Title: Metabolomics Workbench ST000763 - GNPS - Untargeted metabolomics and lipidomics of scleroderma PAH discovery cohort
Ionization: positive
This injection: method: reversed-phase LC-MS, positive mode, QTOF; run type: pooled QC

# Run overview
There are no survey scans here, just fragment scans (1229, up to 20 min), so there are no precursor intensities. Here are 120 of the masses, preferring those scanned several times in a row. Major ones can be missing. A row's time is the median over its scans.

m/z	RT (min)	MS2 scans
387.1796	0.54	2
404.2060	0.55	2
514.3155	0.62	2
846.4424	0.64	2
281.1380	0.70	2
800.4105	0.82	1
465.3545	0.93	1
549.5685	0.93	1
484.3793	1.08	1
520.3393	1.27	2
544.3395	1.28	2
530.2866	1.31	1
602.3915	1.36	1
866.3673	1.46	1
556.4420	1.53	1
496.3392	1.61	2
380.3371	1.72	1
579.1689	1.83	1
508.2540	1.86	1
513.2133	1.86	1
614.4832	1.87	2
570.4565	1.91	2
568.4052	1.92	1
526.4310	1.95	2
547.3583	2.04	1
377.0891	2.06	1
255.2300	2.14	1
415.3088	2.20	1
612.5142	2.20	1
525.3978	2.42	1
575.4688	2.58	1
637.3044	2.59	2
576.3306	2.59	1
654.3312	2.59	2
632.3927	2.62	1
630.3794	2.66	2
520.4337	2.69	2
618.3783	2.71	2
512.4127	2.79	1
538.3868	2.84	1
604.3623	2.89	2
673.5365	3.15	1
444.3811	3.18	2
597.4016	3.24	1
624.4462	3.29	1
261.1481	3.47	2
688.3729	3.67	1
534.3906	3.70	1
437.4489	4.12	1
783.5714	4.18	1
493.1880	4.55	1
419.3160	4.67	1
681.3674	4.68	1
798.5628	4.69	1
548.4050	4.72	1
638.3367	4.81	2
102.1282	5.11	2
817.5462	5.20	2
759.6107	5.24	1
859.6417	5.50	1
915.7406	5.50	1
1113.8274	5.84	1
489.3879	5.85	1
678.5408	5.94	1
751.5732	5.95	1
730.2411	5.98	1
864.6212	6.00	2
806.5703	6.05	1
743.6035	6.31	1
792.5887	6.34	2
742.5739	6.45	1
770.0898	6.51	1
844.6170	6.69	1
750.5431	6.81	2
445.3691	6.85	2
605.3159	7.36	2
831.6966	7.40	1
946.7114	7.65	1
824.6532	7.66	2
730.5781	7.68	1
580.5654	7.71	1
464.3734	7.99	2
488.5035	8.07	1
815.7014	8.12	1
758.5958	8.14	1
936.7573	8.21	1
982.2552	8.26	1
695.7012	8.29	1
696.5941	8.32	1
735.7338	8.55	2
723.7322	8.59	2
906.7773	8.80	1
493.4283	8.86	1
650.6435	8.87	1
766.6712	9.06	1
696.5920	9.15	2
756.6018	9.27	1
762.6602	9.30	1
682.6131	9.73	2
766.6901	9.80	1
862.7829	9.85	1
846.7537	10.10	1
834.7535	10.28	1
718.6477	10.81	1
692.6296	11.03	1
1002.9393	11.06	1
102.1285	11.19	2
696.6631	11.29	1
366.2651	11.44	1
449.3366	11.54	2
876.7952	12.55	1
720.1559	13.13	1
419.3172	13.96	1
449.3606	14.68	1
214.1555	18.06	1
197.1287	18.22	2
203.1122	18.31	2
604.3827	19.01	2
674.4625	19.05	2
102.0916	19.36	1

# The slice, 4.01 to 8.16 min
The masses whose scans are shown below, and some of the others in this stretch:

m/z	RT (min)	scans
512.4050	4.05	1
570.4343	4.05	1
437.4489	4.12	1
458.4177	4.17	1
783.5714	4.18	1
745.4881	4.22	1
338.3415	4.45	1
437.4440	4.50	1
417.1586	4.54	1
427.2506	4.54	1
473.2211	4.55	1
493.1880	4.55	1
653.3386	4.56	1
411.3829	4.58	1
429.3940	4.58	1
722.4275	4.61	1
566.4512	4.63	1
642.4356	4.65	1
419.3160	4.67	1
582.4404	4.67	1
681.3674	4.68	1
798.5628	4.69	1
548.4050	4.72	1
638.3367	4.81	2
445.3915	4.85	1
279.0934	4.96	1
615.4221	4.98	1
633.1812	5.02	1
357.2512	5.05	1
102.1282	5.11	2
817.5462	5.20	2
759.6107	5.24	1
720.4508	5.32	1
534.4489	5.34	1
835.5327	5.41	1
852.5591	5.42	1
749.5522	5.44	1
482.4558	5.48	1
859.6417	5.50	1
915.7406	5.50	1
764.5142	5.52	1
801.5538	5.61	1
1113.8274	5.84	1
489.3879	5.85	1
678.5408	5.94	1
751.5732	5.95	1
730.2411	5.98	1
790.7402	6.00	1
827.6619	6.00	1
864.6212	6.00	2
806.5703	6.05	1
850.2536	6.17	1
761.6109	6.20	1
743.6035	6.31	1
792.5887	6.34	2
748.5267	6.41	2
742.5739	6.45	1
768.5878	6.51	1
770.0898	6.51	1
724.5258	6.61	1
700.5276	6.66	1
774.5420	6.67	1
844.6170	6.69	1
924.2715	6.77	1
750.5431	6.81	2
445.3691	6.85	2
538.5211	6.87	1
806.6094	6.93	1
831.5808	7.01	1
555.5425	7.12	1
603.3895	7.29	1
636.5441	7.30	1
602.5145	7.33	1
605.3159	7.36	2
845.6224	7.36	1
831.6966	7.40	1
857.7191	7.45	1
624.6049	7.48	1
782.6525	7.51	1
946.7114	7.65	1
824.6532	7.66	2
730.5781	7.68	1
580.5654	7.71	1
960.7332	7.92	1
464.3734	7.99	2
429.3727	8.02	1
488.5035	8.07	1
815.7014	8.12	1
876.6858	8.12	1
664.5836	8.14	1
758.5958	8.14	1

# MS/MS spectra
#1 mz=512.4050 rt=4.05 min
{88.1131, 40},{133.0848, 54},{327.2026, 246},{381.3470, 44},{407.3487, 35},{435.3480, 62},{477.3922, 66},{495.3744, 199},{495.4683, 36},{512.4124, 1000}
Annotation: Low-mass fragments fit 88.1131 C5H14N+. No confident formula. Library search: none.

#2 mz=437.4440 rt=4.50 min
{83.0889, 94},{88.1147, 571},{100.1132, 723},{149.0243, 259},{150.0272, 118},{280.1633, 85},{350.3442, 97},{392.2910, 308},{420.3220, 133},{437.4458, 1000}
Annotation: C28H57N2O+; most likely C28H56N2O as [M+H]+. No structure assigned.

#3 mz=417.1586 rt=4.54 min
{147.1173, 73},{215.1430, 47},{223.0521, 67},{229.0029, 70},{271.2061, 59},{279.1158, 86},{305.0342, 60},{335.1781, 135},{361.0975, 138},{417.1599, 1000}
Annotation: [M+H]+ of C19H30O6P2; best candidate, uncertain: CC(C)(C)c1ccc(OP2OCC3(COP(O)OC3)CO2)c(C(C)(C)C)c1. Class: Benzene and substituted derivatives.
Possible structures for C19H30O6P2 [M+H]+ (probability): CC(C)(C)c1ccc(OP2OCC3(COP(O)OC3)CO2)c(C(C)(C)C)c1: 60%; none of these: 40%
Fragment ions: 147.1173 C11H15+; 215.1430 C15H19O+; 223.0521 C11H12O3P+ loss of C8H19O3P; 229.0029 C5H11O6P2+ loss of C14H20; 279.1158 C15H20O3P+ loss of C4H11O3P; 305.0342 C11H15O6P2+ loss of C8H16; 335.1781 C19H28O3P+ loss of H3O3P; 361.0975 C15H23O6P2+ loss of C4H8; 417.1599 C19H31O6P2+ (precursor)

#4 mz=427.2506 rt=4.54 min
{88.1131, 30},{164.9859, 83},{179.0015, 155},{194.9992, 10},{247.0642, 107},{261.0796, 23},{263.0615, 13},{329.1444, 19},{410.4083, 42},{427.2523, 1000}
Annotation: Low-mass fragments fit 88.1131 C5H14N+. Ranked ion formulas (unconfirmed): C26H36ClN2O+, score 0.10. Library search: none.

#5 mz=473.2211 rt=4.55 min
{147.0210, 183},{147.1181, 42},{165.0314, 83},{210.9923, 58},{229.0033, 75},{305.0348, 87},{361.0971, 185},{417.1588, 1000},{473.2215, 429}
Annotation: Precursor loses C4H8 to 417.1588. Ranked ion formulas (unconfirmed): C23H39O6P2+, score 0.18. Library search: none.

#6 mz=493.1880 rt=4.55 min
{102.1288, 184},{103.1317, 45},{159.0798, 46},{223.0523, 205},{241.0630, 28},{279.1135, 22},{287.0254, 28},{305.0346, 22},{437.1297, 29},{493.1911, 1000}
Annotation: C25H35O6P2+; most likely C25H34O6P2 as [M+H]+. No structure assigned. Class: Benzene and substituted derivatives.
Possible structures for C25H34O6P2 [M+H]+ (probability): CC(C)(C)c1ccccc1OP1OCC2(CO1)COP(Oc1ccccc1C(C)(C)C)OC2: 23%; CC(C)(C)c1ccc(OP2OCC3(COP(Oc4ccccc4)OC3)CO2)c(C(C)(C)C)c1 (in silico): 13%; none of these: 64%
Fragment ions: 159.0798 C11H11O+; 223.0523 C11H12O3P+; 287.0254 C11H13O5P2+; 305.0346 C11H15O6P2+ loss of C14H20; 437.1297 C21H27O6P2+ loss of C4H8; 493.1911 C25H35O6P2+ (precursor)

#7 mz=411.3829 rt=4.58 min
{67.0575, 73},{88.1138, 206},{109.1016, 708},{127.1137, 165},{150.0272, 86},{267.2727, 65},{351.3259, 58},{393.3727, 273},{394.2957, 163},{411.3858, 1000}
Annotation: Best ion formula, uncertain: C26H51O3+. A better scan would help confirm this.
Fragment ions: 109.1016 C8H13+; 351.3259 C23H43O2+ loss of C3H8O; 393.3727 C26H49O2+ loss of H2O; 411.3858 C26H51O3+ (precursor)

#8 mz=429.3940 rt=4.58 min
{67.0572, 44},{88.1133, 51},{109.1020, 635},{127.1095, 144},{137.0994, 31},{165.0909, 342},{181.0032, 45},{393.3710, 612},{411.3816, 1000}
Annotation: Best ion formula, uncertain: C26H53O4+. This ion alone may not settle the call.

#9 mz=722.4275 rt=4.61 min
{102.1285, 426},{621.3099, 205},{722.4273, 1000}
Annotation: Low-mass fragments fit 102.1285 C6H16N+. Ranked ion formulas (unconfirmed): C42H60NO9+, score 0.11. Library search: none.

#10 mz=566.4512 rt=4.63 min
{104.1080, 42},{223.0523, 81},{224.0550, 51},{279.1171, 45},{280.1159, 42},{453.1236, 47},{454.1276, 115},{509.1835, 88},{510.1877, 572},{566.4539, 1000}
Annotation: Best ion formula, uncertain: C30H65NO6P+.

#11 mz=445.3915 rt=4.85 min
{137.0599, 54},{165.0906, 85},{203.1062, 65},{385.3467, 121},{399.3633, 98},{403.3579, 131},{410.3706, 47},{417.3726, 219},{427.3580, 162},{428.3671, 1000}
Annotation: Precursor loses NH3 to 428.3671. Ranked ion formulas (unconfirmed): C27H49N4O+, score 0.41. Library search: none.

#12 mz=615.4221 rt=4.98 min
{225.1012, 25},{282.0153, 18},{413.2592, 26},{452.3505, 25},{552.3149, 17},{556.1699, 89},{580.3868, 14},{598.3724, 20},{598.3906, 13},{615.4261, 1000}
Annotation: The ion is C35H60NaO7+. This ion alone may not settle the call.

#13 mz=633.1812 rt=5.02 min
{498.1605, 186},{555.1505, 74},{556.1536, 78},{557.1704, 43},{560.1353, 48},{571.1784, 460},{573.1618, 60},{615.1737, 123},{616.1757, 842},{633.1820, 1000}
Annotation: Precursor loses H2O to 615.1737. No confident formula. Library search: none.

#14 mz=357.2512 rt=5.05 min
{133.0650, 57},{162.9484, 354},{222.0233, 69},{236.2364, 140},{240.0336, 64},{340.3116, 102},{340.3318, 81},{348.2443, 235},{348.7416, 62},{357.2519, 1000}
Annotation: No confident formula. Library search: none.

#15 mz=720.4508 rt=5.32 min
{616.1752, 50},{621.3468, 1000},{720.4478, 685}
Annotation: Ranked ion formulas (unconfirmed): C40H66NO8S+, score 0.26. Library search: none.

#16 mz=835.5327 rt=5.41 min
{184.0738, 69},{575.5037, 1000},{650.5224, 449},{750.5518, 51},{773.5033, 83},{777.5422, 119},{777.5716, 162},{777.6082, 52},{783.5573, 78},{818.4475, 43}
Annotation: C43H80O13P+; most likely C43H79O13P as [M+H]+. No structure assigned. Class: Glycerophospholipids.
Fragment ions: 575.5037 C37H67O4+

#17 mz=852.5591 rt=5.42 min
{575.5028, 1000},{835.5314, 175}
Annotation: Comes out with scan 16, and together they fit one molecule, C43H79O13P, as [M+H]+ there and [M+NH4]+ here. PI 34:2, C43H79O13P, [M+NH4]+; phosphatidylinositol by its class-specific fragments.
Fragment ions: 575.5028 C37H67O4+; 835.5314 C43H80O13P+ loss of NH3

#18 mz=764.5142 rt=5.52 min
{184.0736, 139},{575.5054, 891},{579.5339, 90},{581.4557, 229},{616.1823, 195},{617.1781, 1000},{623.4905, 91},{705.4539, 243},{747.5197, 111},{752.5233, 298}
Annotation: Best ion formula, uncertain: C41H76NNaO8P+. A better scan would help confirm this.
Fragment ions: 747.5197 C41H75NNaO7P+•

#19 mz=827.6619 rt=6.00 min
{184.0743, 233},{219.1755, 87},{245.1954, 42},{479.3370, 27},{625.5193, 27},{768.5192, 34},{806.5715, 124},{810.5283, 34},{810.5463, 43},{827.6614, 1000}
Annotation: Best ion formula, uncertain: C47H92N2O7P+.
Fragment ions: 184.0743 C5H15NO4P+; 219.1755 C15H23O+; 827.6614 C47H92N2O7P+ (precursor)

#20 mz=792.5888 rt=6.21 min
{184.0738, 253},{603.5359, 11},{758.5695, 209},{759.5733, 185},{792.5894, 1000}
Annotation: Level 3: PC O-38:6 | C46H82NO7P | [M+H]+.
Fragment ions: 184.0738 C5H15NO4P+; 603.5359 C39H71O4+ loss of C7H12NO3P; 792.5894 C46H83NO7P+ (precursor)

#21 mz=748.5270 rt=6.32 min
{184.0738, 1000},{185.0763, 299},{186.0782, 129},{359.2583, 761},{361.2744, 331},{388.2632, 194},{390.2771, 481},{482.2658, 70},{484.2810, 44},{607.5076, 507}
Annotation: The ion is C43H75NO7P+. Class: Glycerophospholipids.
Fragment ions: 184.0738 C5H15NO4P+; 359.2583 C23H35O3+; 361.2744 C23H37O3+; 390.2771 C20H41NO4P+; 482.2658 C25H41NO6P+; 484.2810 C25H43NO6P+

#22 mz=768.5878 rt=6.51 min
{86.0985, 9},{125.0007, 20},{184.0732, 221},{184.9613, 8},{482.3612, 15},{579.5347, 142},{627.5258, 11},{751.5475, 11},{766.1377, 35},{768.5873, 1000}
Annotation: Lipid: PC O-36:4 (C44H82NO7P, [M+H]+).
Fragment ions: 125.0007 C2H6O4P+; 184.0732 C5H15NO4P+; 482.3612 C24H53NO6P+; 579.5347 C37H71O4+ loss of C7H12NO3P; 768.5873 C44H83NO7P+ (precursor)

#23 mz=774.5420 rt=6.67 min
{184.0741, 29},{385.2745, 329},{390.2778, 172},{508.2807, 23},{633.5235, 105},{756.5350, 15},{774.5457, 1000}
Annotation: The ion is C45H77NO7P+. Class: Glycerophospholipids.
Fragment ions: 184.0741 C5H15NO4P+; 508.2807 C27H43NO6P+; 756.5350 C45H75NO6P+ loss of H2O; 774.5457 C45H77NO7P+ (precursor)

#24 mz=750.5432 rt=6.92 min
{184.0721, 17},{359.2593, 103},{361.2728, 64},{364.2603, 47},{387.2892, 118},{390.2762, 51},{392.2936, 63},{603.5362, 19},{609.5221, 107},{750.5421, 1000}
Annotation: The ion is C43H77NO7P+. Class: Glycerophospholipids.
Fragment ions: 359.2593 C23H35O3+; 361.2728 C23H37O3+; 364.2603 C18H39NO4P+; 387.2892 C25H39O3+; 390.2762 C20H41NO4P+; 603.5362 C39H71O4+ loss of C4H6NO3P; 750.5421 C43H77NO7P+ (precursor)

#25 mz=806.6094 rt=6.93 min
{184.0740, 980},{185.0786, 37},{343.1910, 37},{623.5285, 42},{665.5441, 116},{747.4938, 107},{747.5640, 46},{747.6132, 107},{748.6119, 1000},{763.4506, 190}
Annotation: Level 4: C47H85NO7P+.
Fragment ions: 184.0740 C5H15NO4P+

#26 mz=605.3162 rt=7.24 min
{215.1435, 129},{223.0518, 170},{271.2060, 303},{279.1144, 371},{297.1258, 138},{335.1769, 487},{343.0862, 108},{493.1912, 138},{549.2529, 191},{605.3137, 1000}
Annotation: [M+H]+ of C33H50O6P2. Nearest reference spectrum Bis (2,4-di-tert-butylphenyl) pentaerythritol diphosphite, CC(C)(C)c1cc(C(C)(C)C)ccc1OP1OCC2(CO1)COP(Oc1ccc(C(C)(C)C)cc1C(C)(C)C)OC2; the fit is partial, so an isomer is as likely.
Fragment ions: 215.1435 C15H19O+; 223.0518 C11H12O3P+; 271.2060 C19H27O+; 605.3137 C33H51O6P2+ (precursor)

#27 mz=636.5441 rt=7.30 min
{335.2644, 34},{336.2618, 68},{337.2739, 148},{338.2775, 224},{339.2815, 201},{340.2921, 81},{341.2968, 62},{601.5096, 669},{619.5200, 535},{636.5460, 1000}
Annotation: Precursor loses NH3 to 619.5200, H2O + NH3 to 601.5096. No confident formula. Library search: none.

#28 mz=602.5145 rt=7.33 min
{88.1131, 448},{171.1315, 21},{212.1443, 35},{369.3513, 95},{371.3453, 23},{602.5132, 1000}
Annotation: Ranked ion formulas (unconfirmed): C38H68NO4+, score 0.82. If C38H68NO4+: assigned ions: 369.3513 C27H45+, 212.1443 C15H18N+. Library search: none.

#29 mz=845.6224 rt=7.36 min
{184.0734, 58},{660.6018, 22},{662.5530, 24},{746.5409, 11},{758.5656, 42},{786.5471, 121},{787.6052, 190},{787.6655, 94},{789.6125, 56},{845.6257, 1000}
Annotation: A weak lead: PC O-40:5, C48H88NO7P, [M+Na]+. The selected precursor is its M+1 isotope peak.

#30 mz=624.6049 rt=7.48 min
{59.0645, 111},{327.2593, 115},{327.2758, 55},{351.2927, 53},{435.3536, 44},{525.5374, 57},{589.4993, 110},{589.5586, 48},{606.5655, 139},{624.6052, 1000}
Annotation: No confident formula. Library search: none.

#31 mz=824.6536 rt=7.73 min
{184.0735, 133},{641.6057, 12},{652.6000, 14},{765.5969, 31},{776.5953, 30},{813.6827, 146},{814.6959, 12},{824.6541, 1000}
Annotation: Level 3: PC O-40:4 | C48H90NO7P | [M+H]+.
Fragment ions: 184.0735 C5H15NO4P+; 776.5953 C46H83NO6P+; 824.6541 C48H91NO7P+ (precursor)

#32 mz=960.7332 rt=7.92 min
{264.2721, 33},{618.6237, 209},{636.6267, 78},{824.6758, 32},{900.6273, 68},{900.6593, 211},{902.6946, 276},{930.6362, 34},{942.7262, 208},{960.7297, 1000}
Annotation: Precursor loses H2O to 942.7262, C12H20O10 to 636.6267. No confident formula. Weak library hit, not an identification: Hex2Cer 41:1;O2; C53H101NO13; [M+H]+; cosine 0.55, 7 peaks.

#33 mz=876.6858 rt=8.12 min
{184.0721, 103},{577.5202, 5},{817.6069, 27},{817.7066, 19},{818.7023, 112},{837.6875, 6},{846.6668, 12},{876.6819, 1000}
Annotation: Best ion formula, uncertain: C52H95NO7P+. This ion alone may not settle the call.

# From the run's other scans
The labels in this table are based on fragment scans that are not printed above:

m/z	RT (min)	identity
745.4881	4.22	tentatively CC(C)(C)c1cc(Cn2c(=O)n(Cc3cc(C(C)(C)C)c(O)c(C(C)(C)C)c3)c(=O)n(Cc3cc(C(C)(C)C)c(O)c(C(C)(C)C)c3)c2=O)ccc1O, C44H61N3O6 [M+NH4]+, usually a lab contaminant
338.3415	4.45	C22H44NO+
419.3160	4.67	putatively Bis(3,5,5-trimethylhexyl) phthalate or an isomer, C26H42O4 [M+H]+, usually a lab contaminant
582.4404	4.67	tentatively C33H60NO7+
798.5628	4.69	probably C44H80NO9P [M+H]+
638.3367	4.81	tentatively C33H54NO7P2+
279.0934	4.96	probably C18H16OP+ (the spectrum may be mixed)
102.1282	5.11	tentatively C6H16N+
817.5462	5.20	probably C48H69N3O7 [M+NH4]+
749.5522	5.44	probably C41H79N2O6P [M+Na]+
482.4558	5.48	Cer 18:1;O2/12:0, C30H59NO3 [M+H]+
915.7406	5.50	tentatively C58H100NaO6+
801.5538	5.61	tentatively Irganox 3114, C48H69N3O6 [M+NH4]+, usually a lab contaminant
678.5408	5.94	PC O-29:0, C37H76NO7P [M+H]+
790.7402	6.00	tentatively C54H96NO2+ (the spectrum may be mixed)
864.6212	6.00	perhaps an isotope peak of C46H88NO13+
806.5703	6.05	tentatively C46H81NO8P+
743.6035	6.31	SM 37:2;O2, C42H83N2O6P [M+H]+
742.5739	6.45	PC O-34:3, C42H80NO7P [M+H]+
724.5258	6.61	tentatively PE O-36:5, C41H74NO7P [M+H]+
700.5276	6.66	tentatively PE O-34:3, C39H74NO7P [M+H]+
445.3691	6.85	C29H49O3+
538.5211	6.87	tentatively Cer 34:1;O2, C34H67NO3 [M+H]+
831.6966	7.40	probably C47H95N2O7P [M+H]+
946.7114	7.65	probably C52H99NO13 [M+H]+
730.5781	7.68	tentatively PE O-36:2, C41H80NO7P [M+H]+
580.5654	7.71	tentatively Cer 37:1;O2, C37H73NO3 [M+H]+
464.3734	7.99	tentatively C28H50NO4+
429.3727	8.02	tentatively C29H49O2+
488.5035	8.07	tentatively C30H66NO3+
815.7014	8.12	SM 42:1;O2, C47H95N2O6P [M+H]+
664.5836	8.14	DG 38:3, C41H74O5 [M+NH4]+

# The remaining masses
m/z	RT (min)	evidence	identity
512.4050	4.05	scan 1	unassigned
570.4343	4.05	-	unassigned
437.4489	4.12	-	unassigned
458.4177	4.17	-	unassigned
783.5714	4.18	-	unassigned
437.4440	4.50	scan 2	probably C28H56N2O [M+H]+
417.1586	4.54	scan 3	tentatively CC(C)(C)c1ccc(OP2OCC3(COP(O)OC3)CO2)c(C(C)(C)C)c1, C19H30O6P2 [M+H]+, usually a lab contaminant
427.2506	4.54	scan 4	unassigned
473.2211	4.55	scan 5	unassigned
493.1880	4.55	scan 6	probably C25H34O6P2 [M+H]+
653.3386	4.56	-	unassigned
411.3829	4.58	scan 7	tentatively C26H51O3+
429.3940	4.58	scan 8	tentatively C26H53O4+
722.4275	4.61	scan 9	unassigned
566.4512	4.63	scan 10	tentatively C30H65NO6P+
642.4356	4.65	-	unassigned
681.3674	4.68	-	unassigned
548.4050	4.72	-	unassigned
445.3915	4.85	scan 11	unassigned
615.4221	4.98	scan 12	probably C35H60NaO7+
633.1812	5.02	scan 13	unassigned
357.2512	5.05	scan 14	unassigned
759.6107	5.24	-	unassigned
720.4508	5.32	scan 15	unassigned
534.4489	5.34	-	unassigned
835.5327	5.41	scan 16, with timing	probably [M+H]+ of the molecule that gives 852.5591 (PI 34:2)
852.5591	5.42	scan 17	PI 34:2, C43H79O13P [M+NH4]+
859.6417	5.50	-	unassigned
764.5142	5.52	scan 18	tentatively C41H76NNaO8P+
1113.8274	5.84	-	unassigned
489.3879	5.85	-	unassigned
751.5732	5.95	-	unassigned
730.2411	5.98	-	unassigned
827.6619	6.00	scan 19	tentatively C47H92N2O7P+
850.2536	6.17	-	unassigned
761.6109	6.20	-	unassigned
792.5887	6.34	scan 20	PC O-38:6, C46H82NO7P [M+H]+
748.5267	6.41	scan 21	C43H75NO7P+
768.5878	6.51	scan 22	PC O-36:4, C44H82NO7P [M+H]+
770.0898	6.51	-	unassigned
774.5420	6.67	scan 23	C45H77NO7P+
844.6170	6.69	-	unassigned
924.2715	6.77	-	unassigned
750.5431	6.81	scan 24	C43H77NO7P+
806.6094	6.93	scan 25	C47H85NO7P+
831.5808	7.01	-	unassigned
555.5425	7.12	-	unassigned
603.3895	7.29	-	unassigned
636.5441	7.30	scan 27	unassigned
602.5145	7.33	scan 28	unassigned
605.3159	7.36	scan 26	tentatively Bis (2,4-di-tert-butylphenyl) pentaerythritol diphosphite or an isomer, C33H50O6P2 [M+H]+, usually a lab contaminant
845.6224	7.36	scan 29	perhaps an isotope peak of C48H88NNaO7P+
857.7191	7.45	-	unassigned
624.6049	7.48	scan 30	unassigned
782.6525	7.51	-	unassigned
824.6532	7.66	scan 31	PC O-40:4, C48H90NO7P [M+H]+
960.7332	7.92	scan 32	unassigned
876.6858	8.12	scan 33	tentatively C52H95NO7P+
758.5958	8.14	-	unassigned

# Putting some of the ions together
- At 5.42 min, 2 masses probably come from one molecule, PI 34:2 (C43H79O13P): 852.5591 [M+NH4]+ and 835.5327 [M+H]+.